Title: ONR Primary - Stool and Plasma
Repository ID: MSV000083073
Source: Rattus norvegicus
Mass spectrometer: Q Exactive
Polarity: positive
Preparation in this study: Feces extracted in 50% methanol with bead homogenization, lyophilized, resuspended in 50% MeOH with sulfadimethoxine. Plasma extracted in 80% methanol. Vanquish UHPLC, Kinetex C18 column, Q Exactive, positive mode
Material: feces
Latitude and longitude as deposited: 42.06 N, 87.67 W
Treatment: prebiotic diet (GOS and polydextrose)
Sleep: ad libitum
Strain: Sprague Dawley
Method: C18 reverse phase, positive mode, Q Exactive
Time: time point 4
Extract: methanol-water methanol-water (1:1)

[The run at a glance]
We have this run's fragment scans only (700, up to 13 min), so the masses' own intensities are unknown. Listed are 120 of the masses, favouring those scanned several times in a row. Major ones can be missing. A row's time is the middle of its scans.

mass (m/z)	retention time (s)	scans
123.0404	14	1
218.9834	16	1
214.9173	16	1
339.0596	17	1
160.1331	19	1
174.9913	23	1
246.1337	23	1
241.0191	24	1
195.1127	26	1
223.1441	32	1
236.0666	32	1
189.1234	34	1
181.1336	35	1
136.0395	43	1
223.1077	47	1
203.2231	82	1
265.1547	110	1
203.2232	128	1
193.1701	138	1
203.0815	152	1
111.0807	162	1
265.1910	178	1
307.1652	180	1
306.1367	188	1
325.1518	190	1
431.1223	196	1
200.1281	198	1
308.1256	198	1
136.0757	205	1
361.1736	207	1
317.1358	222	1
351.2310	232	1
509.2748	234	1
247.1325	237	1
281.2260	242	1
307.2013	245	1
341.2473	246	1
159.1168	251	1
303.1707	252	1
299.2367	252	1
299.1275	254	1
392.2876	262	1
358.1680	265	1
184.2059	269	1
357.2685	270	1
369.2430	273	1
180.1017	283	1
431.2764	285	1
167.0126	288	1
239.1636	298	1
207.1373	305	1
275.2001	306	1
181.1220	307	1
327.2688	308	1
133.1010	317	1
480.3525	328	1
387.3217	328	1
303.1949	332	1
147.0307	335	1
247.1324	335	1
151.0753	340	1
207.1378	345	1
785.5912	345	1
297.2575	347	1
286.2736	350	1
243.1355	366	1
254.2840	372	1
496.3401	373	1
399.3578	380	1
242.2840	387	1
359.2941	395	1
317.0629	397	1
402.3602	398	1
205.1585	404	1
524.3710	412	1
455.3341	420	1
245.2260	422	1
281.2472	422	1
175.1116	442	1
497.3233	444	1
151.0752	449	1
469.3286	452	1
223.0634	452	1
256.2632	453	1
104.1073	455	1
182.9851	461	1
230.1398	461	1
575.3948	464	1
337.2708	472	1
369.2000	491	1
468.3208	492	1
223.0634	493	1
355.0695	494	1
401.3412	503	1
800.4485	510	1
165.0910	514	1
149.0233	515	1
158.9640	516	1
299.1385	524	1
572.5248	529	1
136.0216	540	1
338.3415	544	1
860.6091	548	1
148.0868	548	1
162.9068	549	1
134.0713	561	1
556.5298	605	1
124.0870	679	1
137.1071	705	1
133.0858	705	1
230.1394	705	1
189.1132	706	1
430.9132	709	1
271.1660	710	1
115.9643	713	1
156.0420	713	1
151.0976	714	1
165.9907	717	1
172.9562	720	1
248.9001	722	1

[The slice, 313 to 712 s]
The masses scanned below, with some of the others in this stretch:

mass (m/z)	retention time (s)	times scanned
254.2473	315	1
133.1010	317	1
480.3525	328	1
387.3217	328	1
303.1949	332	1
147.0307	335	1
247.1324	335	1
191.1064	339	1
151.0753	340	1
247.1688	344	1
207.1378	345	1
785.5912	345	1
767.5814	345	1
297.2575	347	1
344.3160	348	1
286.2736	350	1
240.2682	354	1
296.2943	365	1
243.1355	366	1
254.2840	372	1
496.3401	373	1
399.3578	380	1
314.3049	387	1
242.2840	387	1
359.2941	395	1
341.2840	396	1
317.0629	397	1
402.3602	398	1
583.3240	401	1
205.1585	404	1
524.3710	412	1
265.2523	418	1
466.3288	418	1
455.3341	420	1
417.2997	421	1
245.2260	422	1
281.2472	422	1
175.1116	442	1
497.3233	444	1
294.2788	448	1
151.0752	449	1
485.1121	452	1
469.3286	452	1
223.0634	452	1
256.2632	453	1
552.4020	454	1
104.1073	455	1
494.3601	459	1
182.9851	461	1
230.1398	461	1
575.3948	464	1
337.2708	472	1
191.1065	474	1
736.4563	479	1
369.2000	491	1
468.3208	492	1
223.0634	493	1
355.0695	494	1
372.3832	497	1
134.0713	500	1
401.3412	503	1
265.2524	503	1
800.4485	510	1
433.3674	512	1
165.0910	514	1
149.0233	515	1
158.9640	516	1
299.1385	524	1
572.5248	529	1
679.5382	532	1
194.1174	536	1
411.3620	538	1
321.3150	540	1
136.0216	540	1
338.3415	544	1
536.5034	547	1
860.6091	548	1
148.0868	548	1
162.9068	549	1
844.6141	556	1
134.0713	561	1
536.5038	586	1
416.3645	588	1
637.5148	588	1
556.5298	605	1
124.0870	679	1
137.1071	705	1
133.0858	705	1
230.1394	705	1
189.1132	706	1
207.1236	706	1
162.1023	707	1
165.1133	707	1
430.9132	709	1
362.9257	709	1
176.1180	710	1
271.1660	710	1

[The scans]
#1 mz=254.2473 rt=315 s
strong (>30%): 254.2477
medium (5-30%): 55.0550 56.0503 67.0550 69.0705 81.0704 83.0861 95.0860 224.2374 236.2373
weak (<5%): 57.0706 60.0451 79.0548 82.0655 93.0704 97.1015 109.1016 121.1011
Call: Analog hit: SPB 18:1;O2 | [M+H-H2O]+ | delta -28.0313 | -C2H4. That gives C16H32NO+. Treat the relationship as a lead only.
Peaks:
55.0550 C4H7+ (C12H25NO lost)
56.0503 C3H6N+ (C13H26O lost)
57.0706 C4H9+ (C12H23NO lost)
60.0451 C2H6NO+ (C14H26 lost)
67.0550 C5H7+ (C11H25NO lost)
69.0705 C5H9+ (C11H23NO lost)
79.0548 C6H7+
81.0704 C6H9+ (C10H23NO lost)
82.0655 C5H8N+ (C11H24O lost)
83.0861 C6H11+ (C10H21NO lost)
93.0704 C7H9+
95.0860 C7H11+ (C9H21NO lost)
97.1015 C7H13+ (C9H19NO lost)
109.1016 C8H13+ (C8H19NO lost)
121.1011 C9H13+
224.2374 C15H30N+ (CH2O lost)
236.2373 C16H30N+ (H2O lost)
254.2477 precursor

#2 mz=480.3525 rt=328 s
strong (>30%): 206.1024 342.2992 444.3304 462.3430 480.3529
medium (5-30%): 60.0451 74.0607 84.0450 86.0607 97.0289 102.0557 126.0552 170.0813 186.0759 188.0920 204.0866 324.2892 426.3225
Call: Likely formula C24H49NO8 ([M+H]+, ion C24H50NO8+).
Peaks:
60.0451 C2H6NO+
74.0607 C3H8NO+
84.0450 C4H6NO+
86.0607 C4H8NO+
97.0289 C5H5O2+
102.0557 C4H8NO2+
126.0552 C6H8NO2+
170.0813 C8H12NO3+
186.0759 C8H12NO4+
188.0920 C8H14NO4+
204.0866 C8H14NO5+
206.1024 C8H16NO5+
426.3225 C24H44NO5+ (3 H2O lost)
462.3430 C24H48NO7+ (H2O lost)
480.3529 precursor

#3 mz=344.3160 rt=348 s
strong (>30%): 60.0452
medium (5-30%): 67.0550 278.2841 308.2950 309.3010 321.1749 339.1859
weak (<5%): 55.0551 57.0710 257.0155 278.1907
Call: Likely formula C20H41NO3 ([M+H]+, ion C20H42NO3+).
Peaks:
60.0452 C2H6NO+
67.0550 C5H7+
278.2841 C19H36N+
308.2950 C20H38NO+ (2 H2O lost)

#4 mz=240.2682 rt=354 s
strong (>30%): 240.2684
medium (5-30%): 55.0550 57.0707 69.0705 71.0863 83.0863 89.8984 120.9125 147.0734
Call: Composition C16H34N+; not identified further.
Peaks:
55.0550 C4H7+ (C12H27N lost)
57.0707 C4H9+ (C12H25N lost)
69.0705 C5H9+ (C11H25N lost)
71.0863 C5H11+ (C11H23N lost)
83.0863 C6H11+ (C10H23N lost)
240.2684 precursor

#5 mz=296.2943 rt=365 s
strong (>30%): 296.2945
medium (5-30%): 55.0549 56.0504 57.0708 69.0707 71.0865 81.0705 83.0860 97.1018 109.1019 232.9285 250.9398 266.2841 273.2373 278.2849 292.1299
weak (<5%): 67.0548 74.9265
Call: Composition C19H38NO+; not identified further.
Peaks:
55.0549 C4H7+
56.0504 C3H6N+
57.0708 C4H9+
67.0548 C5H7+
69.0707 C5H9+
71.0865 C5H11+
81.0705 C6H9+
83.0860 C6H11+
97.1018 C7H13+ (C12H25NO lost)
109.1019 C8H13+ (C11H25NO lost)
266.2841 C18H36N+ (CH2O lost)
278.2849 C19H36N+ (H2O lost)
296.2945 precursor

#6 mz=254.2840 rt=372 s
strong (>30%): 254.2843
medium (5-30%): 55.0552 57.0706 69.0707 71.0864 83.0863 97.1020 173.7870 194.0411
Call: Composition C17H36N+; not identified further.
Peaks:
55.0552 C4H7+ (C13H29N lost)
57.0706 C4H9+ (C13H27N lost)
69.0707 C5H9+ (C12H27N lost)
71.0864 C5H11+ (C12H25N lost)
83.0863 C6H11+ (C11H25N lost)
97.1020 C7H13+ (C10H23N lost)
254.2843 precursor

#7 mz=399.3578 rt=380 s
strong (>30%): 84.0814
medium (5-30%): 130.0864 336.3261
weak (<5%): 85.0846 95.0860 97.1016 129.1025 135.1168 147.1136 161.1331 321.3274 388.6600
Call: 5-amino-2-(octadecanoylamino)pentanoic acid, CCCCCCCCCCCCCCCCCC(=O)NC(CCCN)C(=O)O or a close isomer (C23H46N2O3, [M+H]+).
Peaks:
84.0814 C5H10N+
95.0860 C7H11+
130.0864 C6H12NO2+
147.1136 C6H15N2O2+
336.3261 C22H42NO+ (CH5NO2 lost)

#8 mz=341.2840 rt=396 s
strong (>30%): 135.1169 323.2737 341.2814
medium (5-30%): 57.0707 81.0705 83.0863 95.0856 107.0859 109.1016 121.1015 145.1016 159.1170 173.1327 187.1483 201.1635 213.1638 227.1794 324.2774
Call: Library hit: Lithocholic acid; C24H40O3; [M+H-2H2O]+; CC(CCC(=O)O)C1CCC2C3CCC4CC(O)CCC4(C)C3CCC12C.
Peaks:
81.0705 C6H9+
83.0863 C6H11+
95.0856 C7H11+
107.0859 C8H11+
109.1016 C8H13+
121.1015 C9H13+
135.1169 C10H15+
145.1016 C11H13+ (C13H24O lost)
159.1170 C12H15+ (C12H22O lost)
173.1327 C13H17+ (C11H20O lost)
187.1483 C14H19+ (C10H18O lost)
201.1635 C15H21+ (C9H16O lost)
213.1638 C16H21+ (C8H16O lost)
227.1794 C17H23+ (C7H14O lost)
323.2737 C24H35+ (H2O lost)
341.2814 precursor

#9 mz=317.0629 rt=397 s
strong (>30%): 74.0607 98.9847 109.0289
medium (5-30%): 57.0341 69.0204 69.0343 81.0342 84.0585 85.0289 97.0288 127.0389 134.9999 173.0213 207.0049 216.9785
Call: Composition C9H18O10P+; not identified further.
Peaks:
57.0341 C3H5O+
69.0343 C4H5O+
81.0342 C5H5O+
85.0289 C4H5O2+
97.0288 C5H5O2+
98.9847 H4O4P+
109.0289 C6H5O2+
127.0389 C6H7O3+
173.0213 C3H10O6P+ (C6H8O4 lost)
207.0049 C6H8O6P+

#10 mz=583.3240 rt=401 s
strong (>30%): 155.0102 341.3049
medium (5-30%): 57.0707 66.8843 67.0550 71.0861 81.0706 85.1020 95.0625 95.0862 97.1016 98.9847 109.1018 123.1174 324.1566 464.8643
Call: Probably LPI 18:0, C27H53O12P, as [M+H-H2O]+.
Peaks:
57.0707 C4H9+
67.0550 C5H7+
71.0861 C5H11+
81.0706 C6H9+
85.1020 C6H13+
95.0862 C7H11+
97.1016 C7H13+
98.9847 H4O4P+
109.1018 C8H13+
123.1174 C9H15+
155.0102 C3H8O5P+
341.3049 C21H41O3+

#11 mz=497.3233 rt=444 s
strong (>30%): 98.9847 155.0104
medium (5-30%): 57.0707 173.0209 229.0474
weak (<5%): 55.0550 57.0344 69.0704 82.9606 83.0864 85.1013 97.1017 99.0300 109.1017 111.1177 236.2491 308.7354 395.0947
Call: [M+H]+ of LPG O-18:1, C24H49O8P.
Peaks:
57.0344 C3H5O+
57.0707 C4H9+
69.0704 C5H9+
83.0864 C6H11+
98.9847 H4O4P+
109.1017 C8H13+
155.0104 C3H8O5P+
173.0209 C3H10O6P+
229.0474 C6H14O7P+

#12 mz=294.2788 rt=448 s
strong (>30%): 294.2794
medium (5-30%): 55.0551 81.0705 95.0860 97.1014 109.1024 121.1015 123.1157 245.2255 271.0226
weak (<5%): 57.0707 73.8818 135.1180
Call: Composition C19H36NO+; not identified further.
Peaks:
55.0551 C4H7+
57.0707 C4H9+
81.0705 C6H9+
95.0860 C7H11+ (C12H25NO lost)
97.1014 C7H13+ (C12H23NO lost)
109.1024 C8H13+ (C11H23NO lost)
121.1015 C9H13+ (C10H23NO lost)
135.1180 C10H15+ (C9H21NO lost)
294.2794 precursor

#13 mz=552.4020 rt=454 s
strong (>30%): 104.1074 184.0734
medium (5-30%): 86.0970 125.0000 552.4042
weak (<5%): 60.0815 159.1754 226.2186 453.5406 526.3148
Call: Fragments are those of a lysophosphatidylcholine. Mass fits LPC 20:0, C28H58NO7P, as [M+H]+. Branching and the place of the chain on the backbone are not determined.
Peaks:
86.0970 C5H12N+
104.1074 C5H14NO+
125.0000 C2H6O4P+
184.0734 C5H15NO4P+
552.4042 precursor

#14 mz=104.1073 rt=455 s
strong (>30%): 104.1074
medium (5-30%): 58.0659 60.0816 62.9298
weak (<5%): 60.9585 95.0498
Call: Composition C5H14NO+; not identified further. Possibly formed in the source.
Peaks:
58.0659 C3H8N+ (C2H6O lost)
60.0816 C3H10N+ (C2H4O lost)
104.1074 precursor

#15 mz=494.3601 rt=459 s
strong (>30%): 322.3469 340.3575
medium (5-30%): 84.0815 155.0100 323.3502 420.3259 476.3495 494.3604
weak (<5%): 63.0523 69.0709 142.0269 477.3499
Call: Lipid LPE O-20:1 (C25H52NO6P, [M+H]+), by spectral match.
Peaks:
155.0100 C3H8O5P+
322.3469 C22H44N+ (C3H9O6P lost)
340.3575 C22H46NO+ (C3H7O5P lost)
420.3259 C22H47NO4P+ (C3H6O2 lost)
476.3495 C25H51NO5P+ (H2O lost)
494.3604 precursor

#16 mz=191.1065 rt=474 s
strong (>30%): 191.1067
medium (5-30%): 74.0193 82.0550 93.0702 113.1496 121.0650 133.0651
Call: Composition C12H15O2+; not identified further.
Peaks:
93.0702 C7H9+ (C5H6O2 lost)
121.0650 C8H9O+ (C4H6O lost)
133.0651 C9H9O+ (C3H6O lost)
191.1067 precursor
Ranked candidates for C12H14O2 [M+H]+:
4-phenyl-2-[(E)-prop-1-enyl]-1,3-dioxolane, CC=CC1OCC(c2ccccc2)O1 0.09
5-methoxy-1-methyl-3,4-dihydro-1H-naphthalen-2-one, COc1cccc2c1CCC(=O)C2C 0.06
6-(4-hydroxyphenyl)hex-5-en-2-one, CC(=O)CCC=Cc1ccc(O)cc1 0.04
not listed 0.81

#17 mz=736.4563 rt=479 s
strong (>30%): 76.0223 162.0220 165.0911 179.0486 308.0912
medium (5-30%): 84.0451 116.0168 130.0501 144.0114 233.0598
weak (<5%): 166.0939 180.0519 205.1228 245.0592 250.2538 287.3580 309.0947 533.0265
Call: Likely formula C39H65N3O8S ([M+H]+, ion C39H66N3O8S+).
Peaks:
76.0223 C2H6NS+
84.0451 C4H6NO+
116.0168 C4H6NOS+
130.0501 C5H8NO3+
144.0114 C5H6NO2S+
162.0220 C5H8NO3S+
165.0911 C10H13O2+
179.0486 C5H11N2O3S+
205.1228 C13H17O2+
245.0592 C9H13N2O4S+
308.0912 C10H18N3O6S+

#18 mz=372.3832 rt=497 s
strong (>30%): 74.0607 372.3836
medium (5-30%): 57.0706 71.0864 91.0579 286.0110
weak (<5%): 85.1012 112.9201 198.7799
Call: Likely formula C23H49NO2 ([M+H]+, ion C23H50NO2+).
Peaks:
57.0706 C4H9+
71.0864 C5H11+
74.0607 C3H8NO+
372.3836 precursor

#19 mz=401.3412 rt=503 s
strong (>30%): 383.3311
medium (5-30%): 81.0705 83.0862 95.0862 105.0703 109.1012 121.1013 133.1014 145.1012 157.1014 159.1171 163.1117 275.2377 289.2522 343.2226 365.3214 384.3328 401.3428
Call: Composition C27H45O2+; not identified further.
Peaks:
81.0705 C6H9+
83.0862 C6H11+
95.0862 C7H11+
105.0703 C8H9+
109.1012 C8H13+
121.1013 C9H13+
133.1014 C10H13+
145.1012 C11H13+
157.1014 C12H13+
159.1171 C12H15+
163.1117 C11H15O+
275.2377 C19H31O+ (C8H14O lost)
289.2522 C20H33O+ (C7H12O lost)
365.3214 C27H41+ (2 H2O lost)
383.3311 C27H43O+ (H2O lost)
401.3428 precursor

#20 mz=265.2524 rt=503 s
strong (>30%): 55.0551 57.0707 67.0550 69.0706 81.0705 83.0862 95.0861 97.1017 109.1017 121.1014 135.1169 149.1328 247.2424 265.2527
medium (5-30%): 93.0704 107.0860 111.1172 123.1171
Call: C18H34O2, seen as [M+H-H2O]+: FA 18:1. Double-bond position and branching are not determined.
Peaks:
55.0551 C4H7+
57.0707 C4H9+
67.0550 C5H7+ (C13H26O lost)
69.0706 C5H9+ (C13H24O lost)
81.0705 C6H9+ (C12H24O lost)
83.0862 C6H11+ (C12H22O lost)
93.0704 C7H9+ (C11H24O lost)
95.0861 C7H11+ (C11H22O lost)
97.1017 C7H13+ (C11H20O lost)
107.0860 C8H11+ (C10H22O lost)
109.1017 C8H13+ (C10H20O lost)
111.1172 C8H15+ (C10H18O lost)
121.1014 C9H13+ (C9H20O lost)
123.1171 C9H15+ (C9H18O lost)
135.1169 C10H15+ (C8H18O lost)
149.1328 C11H17+ (C7H16O lost)
247.2424 C18H31+ (H2O lost)
265.2527 precursor

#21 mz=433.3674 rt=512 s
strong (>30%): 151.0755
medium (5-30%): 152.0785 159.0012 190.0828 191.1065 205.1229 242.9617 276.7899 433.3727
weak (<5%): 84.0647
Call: Likely formula C28H48O3 ([M+H]+, ion C28H49O3+).
Peaks:
151.0755 C9H11O2+
191.1065 C12H15O2+
205.1229 C13H17O2+
433.3727 precursor

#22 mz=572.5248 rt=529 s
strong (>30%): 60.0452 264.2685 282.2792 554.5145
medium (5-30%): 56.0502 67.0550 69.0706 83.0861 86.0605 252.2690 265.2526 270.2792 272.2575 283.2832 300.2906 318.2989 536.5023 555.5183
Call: Likely formula C34H69NO5 ([M+H]+, ion C34H70NO5+). Likely class: Sphingolipids.
Peaks:
56.0502 C3H6N+
60.0452 C2H6NO+
67.0550 C5H7+
69.0706 C5H9+
83.0861 C6H11+
86.0605 C4H8NO+
252.2690 C17H34N+
264.2685 C18H34N+
265.2526 C18H33O+
270.2792 C17H36NO+
282.2792 C18H36NO+
300.2906 C18H38NO2+
554.5145 C34H68NO4+ (H2O lost)

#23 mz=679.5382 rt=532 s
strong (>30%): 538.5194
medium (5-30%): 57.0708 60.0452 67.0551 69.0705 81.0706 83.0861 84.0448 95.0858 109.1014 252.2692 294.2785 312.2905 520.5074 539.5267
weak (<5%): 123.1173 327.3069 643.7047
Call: Likely formula C36H75N2O7P ([M+H]+, ion C36H76N2O7P+).
Peaks:
57.0708 C4H9+
60.0452 C2H6NO+
67.0551 C5H7+
69.0705 C5H9+
81.0706 C6H9+
83.0861 C6H11+
84.0448 C4H6NO+
95.0858 C7H11+
109.1014 C8H13+
123.1173 C9H15+
252.2692 C17H34N+
312.2905 C19H38NO2+
538.5194 C34H68NO3+ (C2H8NO4P lost)

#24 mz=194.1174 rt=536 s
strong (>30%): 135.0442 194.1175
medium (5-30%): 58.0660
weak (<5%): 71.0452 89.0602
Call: Likely formula C11H15NO2 ([M+H]+, ion C11H16NO2+).
Peaks:
58.0660 C3H8N+ (C8H8O2 lost)
135.0442 C8H7O2+ (C3H9N lost)
194.1175 precursor
Ranked candidates for C11H15NO2 [M+H]+:
1,3-Benzodioxolylbutanamine, CCC(N)Cc1ccc2c(c1)OCO2 0.13
3-[[ethyl(methyl)amino]methyl]benzoic acid, CCN(C)Cc1cccc(C(=O)O)c1 0.05
not listed 0.82

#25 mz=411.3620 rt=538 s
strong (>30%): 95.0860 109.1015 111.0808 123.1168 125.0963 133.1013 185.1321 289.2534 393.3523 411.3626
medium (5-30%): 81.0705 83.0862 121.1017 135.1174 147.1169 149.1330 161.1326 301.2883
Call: Composition C29H47O+; not identified further.
Peaks:
81.0705 C6H9+
83.0862 C6H11+
95.0860 C7H11+
109.1015 C8H13+
111.0808 C7H11O+
121.1017 C9H13+
123.1168 C9H15+
125.0963 C8H13O+
133.1013 C10H13+
135.1174 C10H15+
147.1169 C11H15+
149.1330 C11H17+
161.1326 C12H17+
185.1321 C14H17+
289.2534 C20H33O+ (C9H14 lost)
393.3523 C29H45+ (H2O lost)
411.3626 precursor

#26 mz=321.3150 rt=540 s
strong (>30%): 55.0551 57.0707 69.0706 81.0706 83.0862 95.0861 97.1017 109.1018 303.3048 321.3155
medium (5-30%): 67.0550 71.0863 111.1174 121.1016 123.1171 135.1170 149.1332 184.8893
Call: Composition C22H41O+; not identified further. Likely class: Fatty Acyls.
Peaks:
55.0551 C4H7+
57.0707 C4H9+
67.0550 C5H7+
69.0706 C5H9+
71.0863 C5H11+
81.0706 C6H9+
83.0862 C6H11+
95.0861 C7H11+
97.1017 C7H13+
109.1018 C8H13+
111.1174 C8H15+
121.1016 C9H13+
123.1171 C9H15+ (C13H26O lost)
135.1170 C10H15+ (C12H26O lost)
149.1332 C11H17+ (C11H24O lost)
303.3048 C22H39+ (H2O lost)
321.3155 precursor

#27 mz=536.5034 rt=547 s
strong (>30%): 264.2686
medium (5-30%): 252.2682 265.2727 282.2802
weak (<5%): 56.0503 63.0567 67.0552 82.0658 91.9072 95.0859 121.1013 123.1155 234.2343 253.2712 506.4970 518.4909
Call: [M+H]+ of Cer 18:1;O2/16:1, C34H65NO3 (rule-based lipid annotation).
Peaks:
82.0658 C5H8N+
264.2686 C18H34N+
282.2802 C18H36NO+

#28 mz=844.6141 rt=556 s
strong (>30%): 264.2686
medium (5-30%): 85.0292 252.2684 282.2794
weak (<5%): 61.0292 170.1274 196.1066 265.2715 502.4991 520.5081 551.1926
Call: Ion formula probably C46H86NO12+.
Peaks:
85.0292 C4H5O2+
252.2684 C17H34N+
264.2686 C18H34N+
282.2794 C18H36NO+
520.5081 C34H66NO2+

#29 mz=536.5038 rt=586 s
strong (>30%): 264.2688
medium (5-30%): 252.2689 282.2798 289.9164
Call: Likely formula C34H65NO3 ([M+H]+, ion C34H66NO3+).
Peaks:
252.2689 C17H34N+
264.2688 C18H34N+
282.2798 C18H36NO+

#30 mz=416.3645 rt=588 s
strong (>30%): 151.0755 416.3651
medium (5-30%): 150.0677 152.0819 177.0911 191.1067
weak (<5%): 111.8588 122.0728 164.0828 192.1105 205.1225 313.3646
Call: Formula candidates: C24H51NO2P+, score 0.14. Fragments with one fitting formula: 152.0819 C7H10N3O+.

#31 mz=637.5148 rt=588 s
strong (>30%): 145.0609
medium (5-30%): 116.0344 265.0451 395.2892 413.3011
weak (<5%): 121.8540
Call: Ion formula probably C37H69N2O6+. Another ion of the same compound would help confirm this.
Peaks:
116.0344 C4H6NO3+
145.0609 C5H9N2O3+
413.3011 C22H41N2O5+

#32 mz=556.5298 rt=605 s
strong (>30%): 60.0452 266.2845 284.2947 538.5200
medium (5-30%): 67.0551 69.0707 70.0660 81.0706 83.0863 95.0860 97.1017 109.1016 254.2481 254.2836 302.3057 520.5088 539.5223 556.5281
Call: Likely formula C34H69NO4 ([M+H]+, ion C34H70NO4+).
Peaks:
60.0452 C2H6NO+
67.0551 C5H7+
69.0707 C5H9+
70.0660 C4H8N+
81.0706 C6H9+
83.0863 C6H11+
95.0860 C7H11+
97.1017 C7H13+
109.1016 C8H13+
254.2481 C16H32NO+
266.2845 C18H36N+
284.2947 C18H38NO+
302.3057 C18H40NO2+
520.5088 C34H66NO2+ (2 H2O lost)
538.5200 C34H68NO3+ (H2O lost)
556.5281 precursor

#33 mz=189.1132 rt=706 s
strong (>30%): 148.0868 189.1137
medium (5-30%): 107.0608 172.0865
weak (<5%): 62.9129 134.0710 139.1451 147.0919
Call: Composition C10H13N4+; not identified further.
Peaks:
107.0608 C6H7N2+ (C4H6N2 lost)
134.0710 C7H8N3+ (C3H5N lost)
147.0919 C9H11N2+ (CH2N2 lost)
148.0868 C8H10N3+ (C2H3N lost)
172.0865 C10H10N3+ (NH3 lost)
189.1137 precursor

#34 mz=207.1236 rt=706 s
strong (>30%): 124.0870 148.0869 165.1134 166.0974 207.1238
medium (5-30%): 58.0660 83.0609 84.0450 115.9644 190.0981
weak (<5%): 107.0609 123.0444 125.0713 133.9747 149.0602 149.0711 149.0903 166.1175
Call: Composition C10H15N4O+; not identified further.
Peaks:
58.0660 C3H8N+ (C7H7N3O lost)
83.0609 C4H7N2+ (C6H8N2O lost)
84.0450 C4H6NO+ (C6H9N3 lost)
124.0870 C6H10N3+ (C4H5NO lost)
148.0869 C8H10N3+ (C2H5NO lost)
165.1134 C8H13N4+ (C2H2O lost)
166.0974 C8H12N3O+ (C2H3N lost)
190.0981 C10H12N3O+ (NH3 lost)
207.1238 precursor

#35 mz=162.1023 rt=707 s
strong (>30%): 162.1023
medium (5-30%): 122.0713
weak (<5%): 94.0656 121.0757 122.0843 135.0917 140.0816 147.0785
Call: Composition C9H12N3+; not identified further.
Peaks:
94.0656 C6H8N+ (C3H4N2 lost)
121.0757 C7H9N2+ (C2H3N lost)
122.0713 C6H8N3+ (C3H4 lost)
122.0843 C7H10N2+•
135.0917 C8H11N2+ (HCN lost)
147.0785 C8H9N3+•
162.1023 precursor

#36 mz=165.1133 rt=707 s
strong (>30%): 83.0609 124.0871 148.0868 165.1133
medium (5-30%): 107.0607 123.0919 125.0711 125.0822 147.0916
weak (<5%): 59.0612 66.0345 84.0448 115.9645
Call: Composition C8H13N4+; not identified further.
Peaks:
83.0609 C4H7N2+ (C4H6N2 lost)
107.0607 C6H7N2+ (C2H6N2 lost)
123.0919 C7H11N2+ (CH2N2 lost)
124.0871 C6H10N3+ (C2H3N lost)
125.0822 C5H9N4+ (C3H4 lost)
148.0868 C8H10N3+ (NH3 lost)
165.1133 precursor

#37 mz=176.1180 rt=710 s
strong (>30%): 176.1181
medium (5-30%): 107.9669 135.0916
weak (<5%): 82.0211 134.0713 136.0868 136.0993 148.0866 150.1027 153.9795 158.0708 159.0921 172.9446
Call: Composition C10H14N3+; not identified further.
Peaks:
134.0713 C7H8N3+ (C3H6 lost)
135.0916 C8H11N2+ (C2H3N lost)
136.0868 C7H10N3+ (C3H4 lost)
136.0993 C8H12N2+•
148.0866 C8H10N3+ (C2H4 lost)
150.1027 C8H12N3+ (C2H2 lost)
159.0921 C10H11N2+ (NH3 lost)
176.1181 precursor

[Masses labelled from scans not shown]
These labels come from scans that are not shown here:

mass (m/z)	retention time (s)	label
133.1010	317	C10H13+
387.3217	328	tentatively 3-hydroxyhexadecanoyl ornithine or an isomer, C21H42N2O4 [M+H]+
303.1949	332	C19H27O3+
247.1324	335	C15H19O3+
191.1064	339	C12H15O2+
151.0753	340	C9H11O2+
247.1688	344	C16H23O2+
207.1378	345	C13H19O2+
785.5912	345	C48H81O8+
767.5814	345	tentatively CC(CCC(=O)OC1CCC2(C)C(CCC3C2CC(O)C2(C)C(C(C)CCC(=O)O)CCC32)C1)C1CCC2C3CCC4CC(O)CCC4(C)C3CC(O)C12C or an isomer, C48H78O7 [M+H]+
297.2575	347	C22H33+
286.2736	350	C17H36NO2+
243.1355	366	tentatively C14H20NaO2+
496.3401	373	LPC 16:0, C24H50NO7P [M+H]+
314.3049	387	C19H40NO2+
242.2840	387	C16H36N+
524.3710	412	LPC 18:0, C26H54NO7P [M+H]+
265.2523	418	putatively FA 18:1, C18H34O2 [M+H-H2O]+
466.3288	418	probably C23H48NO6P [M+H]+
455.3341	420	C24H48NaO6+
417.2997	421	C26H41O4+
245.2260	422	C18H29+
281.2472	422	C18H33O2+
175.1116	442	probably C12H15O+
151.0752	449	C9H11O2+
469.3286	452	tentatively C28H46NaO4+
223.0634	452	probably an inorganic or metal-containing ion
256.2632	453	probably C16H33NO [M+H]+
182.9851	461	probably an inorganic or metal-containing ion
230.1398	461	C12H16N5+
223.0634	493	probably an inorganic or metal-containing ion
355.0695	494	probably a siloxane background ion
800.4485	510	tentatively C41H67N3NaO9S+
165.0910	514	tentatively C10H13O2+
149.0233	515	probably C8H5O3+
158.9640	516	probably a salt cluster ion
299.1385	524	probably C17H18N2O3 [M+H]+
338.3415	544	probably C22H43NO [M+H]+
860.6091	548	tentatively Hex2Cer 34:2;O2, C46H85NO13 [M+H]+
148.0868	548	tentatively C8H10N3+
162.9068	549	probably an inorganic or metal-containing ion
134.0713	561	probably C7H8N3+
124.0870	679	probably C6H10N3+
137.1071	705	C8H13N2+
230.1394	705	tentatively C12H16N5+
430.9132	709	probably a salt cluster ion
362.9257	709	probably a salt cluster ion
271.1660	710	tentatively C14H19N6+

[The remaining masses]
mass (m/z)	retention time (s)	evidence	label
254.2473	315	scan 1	C16H32NO+
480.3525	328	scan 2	probably C24H49NO8 [M+H]+
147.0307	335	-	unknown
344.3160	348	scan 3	probably C20H41NO3 [M+H]+
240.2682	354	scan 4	C16H34N+
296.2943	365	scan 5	C19H38NO+
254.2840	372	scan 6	C17H36N+
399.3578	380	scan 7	5-amino-2-(octadecanoylamino)pentanoic acid or an isomer, C23H46N2O3 [M+H]+
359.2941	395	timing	probably [M+H-H2O]+ of the molecule that gives 341.2840 (putatively Lithocholic acid)
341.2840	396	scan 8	putatively Lithocholic acid, C24H40O3 [M+H-2H2O]+
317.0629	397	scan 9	C9H18O10P+
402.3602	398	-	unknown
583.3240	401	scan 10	likely LPI 18:0, C27H53O12P [M+H-H2O]+
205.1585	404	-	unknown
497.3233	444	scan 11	LPG O-18:1, C24H49O8P [M+H]+
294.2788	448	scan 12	C19H36NO+
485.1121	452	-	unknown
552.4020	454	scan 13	LPC 20:0, C28H58NO7P [M+H]+
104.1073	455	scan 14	C5H14NO+
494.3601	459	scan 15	putatively LPE O-20:1, C25H52NO6P [M+H]+
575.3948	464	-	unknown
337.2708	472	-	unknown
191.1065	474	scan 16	C12H15O2+
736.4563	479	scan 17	probably C39H65N3O8S [M+H]+
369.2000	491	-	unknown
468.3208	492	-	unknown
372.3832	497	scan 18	probably C23H49NO2 [M+H]+
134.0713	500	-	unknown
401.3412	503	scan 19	C27H45O2+
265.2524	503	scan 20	putatively FA 18:1, C18H34O2 [M+H-H2O]+
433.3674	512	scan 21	probably C28H48O3 [M+H]+
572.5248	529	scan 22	probably C34H69NO5 [M+H]+
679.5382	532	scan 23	probably C36H75N2O7P [M+H]+
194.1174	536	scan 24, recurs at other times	probably C11H15NO2 [M+H]+ (perhaps background, or a peak's tail)
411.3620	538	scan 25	C29H47O+
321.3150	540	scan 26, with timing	probably [M+H-NH3]+ of the molecule that gives 338.3415 (C22H43NO)
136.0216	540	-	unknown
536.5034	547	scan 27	Cer 18:1;O2/16:1, C34H65NO3 [M+H]+
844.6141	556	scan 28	tentatively C46H86NO12+
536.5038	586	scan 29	probably C34H65NO3 [M+H]+
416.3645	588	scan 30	unknown
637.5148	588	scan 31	tentatively C37H69N2O6+
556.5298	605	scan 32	probably C34H69NO4 [M+H]+
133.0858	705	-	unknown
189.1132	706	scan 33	C10H13N4+
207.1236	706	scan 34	C10H15N4O+
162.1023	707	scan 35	C9H12N3+
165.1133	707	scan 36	C8H13N4+
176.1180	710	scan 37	C10H14N3+

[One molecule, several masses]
- At 396 s, 2 masses probably come from one molecule, putatively Lithocholic acid (C24H40O3): 341.2840 [M+H-2H2O]+ and 359.2941 [M+H-H2O]+.
- At 544 s, 2 masses probably come from one molecule, C22H43NO: 338.3415 [M+H]+ and 321.3150 [M+H-NH3]+.